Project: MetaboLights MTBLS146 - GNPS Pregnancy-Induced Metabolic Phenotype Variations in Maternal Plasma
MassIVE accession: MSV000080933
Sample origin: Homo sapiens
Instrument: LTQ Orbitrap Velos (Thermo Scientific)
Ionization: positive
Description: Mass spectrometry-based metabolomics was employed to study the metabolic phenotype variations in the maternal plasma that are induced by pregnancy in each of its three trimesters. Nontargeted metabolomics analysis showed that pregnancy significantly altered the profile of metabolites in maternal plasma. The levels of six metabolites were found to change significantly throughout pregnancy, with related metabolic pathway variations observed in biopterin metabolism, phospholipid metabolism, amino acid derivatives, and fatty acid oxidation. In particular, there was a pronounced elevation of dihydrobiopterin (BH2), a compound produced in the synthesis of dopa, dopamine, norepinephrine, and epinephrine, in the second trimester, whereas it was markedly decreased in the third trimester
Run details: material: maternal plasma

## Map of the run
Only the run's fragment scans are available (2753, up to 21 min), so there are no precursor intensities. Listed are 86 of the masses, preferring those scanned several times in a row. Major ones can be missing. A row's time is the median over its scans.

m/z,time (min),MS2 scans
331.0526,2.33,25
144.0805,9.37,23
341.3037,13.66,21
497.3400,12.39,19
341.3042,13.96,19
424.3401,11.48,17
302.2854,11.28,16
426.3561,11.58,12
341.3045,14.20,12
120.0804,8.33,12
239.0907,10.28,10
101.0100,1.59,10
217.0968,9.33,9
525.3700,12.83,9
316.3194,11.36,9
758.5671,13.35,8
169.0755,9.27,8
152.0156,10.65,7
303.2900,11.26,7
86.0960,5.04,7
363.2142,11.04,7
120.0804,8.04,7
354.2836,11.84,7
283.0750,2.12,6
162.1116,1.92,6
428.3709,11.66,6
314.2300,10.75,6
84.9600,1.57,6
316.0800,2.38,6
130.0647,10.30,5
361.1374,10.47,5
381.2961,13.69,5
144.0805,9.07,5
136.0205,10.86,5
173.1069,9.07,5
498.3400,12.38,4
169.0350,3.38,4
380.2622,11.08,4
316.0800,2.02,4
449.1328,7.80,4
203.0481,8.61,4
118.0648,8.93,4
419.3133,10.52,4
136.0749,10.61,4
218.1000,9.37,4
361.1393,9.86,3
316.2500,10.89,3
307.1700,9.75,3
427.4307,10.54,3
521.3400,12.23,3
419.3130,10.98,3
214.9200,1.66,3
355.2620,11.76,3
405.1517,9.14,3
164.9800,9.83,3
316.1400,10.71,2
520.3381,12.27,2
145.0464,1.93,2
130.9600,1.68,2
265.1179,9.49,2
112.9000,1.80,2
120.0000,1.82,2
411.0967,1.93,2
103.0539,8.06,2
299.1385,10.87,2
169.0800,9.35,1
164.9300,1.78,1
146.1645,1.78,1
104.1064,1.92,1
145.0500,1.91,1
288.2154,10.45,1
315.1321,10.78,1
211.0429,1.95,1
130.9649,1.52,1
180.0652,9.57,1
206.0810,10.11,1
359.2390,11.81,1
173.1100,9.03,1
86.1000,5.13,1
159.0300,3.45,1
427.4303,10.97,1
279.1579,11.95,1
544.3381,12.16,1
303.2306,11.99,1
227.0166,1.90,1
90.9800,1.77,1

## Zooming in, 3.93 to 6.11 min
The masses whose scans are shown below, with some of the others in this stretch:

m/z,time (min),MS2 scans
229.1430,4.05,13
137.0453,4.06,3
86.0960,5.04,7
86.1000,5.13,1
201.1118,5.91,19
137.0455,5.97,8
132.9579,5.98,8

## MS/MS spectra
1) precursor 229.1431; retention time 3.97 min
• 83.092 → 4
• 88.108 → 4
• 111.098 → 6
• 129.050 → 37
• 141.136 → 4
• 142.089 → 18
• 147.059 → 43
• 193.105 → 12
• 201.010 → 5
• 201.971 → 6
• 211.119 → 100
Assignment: Tentative composition C12H21O4+. A better scan would help confirm this. Some main peaks are unassigned, so the spectrum may be mixed.

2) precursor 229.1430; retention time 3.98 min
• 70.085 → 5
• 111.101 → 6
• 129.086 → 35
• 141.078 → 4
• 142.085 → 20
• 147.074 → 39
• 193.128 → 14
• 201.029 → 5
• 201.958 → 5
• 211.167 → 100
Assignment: Tentative composition C12H21O4+. A better scan would help confirm this. Some main peaks are unassigned, so the spectrum may be mixed.

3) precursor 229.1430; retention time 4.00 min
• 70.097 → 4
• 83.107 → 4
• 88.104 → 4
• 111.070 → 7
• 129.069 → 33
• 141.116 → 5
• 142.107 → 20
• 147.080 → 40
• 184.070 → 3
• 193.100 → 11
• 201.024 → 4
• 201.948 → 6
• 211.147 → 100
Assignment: Tentative composition C12H21O4+. A better scan would help confirm this. Some main peaks are unassigned, so the spectrum may be mixed.

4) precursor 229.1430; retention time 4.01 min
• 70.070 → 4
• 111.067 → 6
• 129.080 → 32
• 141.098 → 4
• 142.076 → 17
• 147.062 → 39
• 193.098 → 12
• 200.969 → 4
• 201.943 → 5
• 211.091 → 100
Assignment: Tentative composition C12H21O4+. A better scan would help confirm this. Some main peaks are unassigned, so the spectrum may be mixed.

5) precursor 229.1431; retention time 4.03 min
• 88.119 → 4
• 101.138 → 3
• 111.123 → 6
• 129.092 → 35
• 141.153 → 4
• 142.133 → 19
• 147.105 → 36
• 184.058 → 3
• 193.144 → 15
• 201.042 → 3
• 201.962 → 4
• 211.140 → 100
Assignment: Tentative composition C12H21O4+. A better scan would help confirm this. Some main peaks are unassigned, so the spectrum may be mixed.

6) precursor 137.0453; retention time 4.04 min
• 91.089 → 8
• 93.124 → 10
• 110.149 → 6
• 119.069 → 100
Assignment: Tentative composition C4H9O5+. A better scan would help confirm this. Some main peaks are unassigned, so the spectrum may be mixed.

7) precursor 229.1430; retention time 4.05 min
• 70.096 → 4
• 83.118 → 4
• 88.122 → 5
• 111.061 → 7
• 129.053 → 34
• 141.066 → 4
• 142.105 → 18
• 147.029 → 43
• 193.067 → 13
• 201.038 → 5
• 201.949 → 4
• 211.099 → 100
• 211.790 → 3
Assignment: Tentative composition C12H21O4+. A better scan would help confirm this. Some main peaks are unassigned, so the spectrum may be mixed.

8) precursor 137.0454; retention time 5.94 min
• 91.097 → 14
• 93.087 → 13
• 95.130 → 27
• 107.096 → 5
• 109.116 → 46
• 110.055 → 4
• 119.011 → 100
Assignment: [M+H]+ of C5H4N4O; best candidate, uncertain: Allopurinol, Oc1ncnc2n[nH]cc12. Some main peaks are unassigned, so the spectrum may be mixed.

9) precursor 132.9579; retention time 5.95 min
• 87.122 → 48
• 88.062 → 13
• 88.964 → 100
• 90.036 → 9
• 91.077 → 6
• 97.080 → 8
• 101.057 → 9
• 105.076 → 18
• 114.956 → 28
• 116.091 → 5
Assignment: Reads as inorganic or metal-containing ion. A better scan would help confirm this.

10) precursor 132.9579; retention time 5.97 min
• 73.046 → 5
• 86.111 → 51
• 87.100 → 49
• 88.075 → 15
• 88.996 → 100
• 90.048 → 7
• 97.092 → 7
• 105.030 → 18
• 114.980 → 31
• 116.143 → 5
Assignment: Reads as inorganic or metal-containing ion. A better scan would help confirm this.

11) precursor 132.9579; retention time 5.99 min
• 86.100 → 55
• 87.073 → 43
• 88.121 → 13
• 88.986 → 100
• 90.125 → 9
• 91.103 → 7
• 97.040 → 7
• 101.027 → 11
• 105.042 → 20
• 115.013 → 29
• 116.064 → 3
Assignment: Reads as inorganic or metal-containing ion. A better scan would help confirm this.

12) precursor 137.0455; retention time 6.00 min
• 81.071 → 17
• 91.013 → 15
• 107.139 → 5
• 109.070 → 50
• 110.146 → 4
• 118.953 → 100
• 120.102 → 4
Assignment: Tentative composition C5H5N4O+. The call may need more than this one scan. Some main peaks are unassigned, so the spectrum may be mixed.

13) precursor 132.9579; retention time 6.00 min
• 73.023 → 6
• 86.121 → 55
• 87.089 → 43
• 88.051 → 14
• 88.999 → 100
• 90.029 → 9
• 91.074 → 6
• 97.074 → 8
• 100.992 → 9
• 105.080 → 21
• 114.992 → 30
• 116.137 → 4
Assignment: Reads as inorganic or metal-containing ion. A better scan would help confirm this.

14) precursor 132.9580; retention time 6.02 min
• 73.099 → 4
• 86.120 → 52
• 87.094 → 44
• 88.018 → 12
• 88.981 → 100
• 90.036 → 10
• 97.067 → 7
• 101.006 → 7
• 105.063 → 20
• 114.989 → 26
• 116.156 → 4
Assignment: Reads as inorganic or metal-containing ion. A better scan would help confirm this.

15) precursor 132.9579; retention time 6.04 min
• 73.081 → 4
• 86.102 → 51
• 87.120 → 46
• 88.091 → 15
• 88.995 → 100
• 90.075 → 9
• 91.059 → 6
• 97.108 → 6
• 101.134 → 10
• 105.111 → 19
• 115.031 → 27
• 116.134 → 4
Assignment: Reads as inorganic or metal-containing ion. A better scan would help confirm this.

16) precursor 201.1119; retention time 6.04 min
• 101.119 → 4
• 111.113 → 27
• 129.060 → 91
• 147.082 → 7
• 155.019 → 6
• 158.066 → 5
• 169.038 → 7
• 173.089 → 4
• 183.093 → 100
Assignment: Tentative composition C10H17O4+. A better scan would help confirm this. Some main peaks are unassigned, so the spectrum may be mixed.

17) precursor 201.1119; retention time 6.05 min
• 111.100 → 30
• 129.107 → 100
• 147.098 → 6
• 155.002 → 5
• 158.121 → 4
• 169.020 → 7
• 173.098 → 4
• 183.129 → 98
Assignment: Tentative composition C10H17O4+. A better scan would help confirm this. Some main peaks are unassigned, so the spectrum may be mixed.

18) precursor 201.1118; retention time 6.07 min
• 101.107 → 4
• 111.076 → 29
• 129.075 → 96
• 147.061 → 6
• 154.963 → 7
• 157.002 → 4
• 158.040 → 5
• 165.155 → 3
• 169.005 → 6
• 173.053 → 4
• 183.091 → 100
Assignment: Tentative composition C10H17O4+. A better scan would help confirm this. Some main peaks are unassigned, so the spectrum may be mixed.

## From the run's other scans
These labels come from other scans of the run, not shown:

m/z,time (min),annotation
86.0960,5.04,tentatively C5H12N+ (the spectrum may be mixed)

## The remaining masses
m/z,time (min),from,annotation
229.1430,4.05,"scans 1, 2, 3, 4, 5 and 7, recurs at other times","tentatively C12H21O4+ (the spectrum may be mixed) (perhaps background, or a peak's tail)"
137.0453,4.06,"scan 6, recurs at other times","tentatively C4H9O5+ (the spectrum may be mixed) (perhaps background, or a peak's tail)"
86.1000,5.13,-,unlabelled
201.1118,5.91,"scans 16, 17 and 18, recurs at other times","tentatively C10H17O4+ (the spectrum may be mixed) (perhaps background, or a peak's tail)"
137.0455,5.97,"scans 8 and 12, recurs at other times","tentatively Allopurinol, C5H4N4O [M+H]+ (the spectrum may be mixed) (perhaps background, or a peak's tail)"
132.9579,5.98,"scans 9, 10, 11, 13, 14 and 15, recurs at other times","probably an inorganic or metal-containing ion (perhaps background, or a peak's tail)"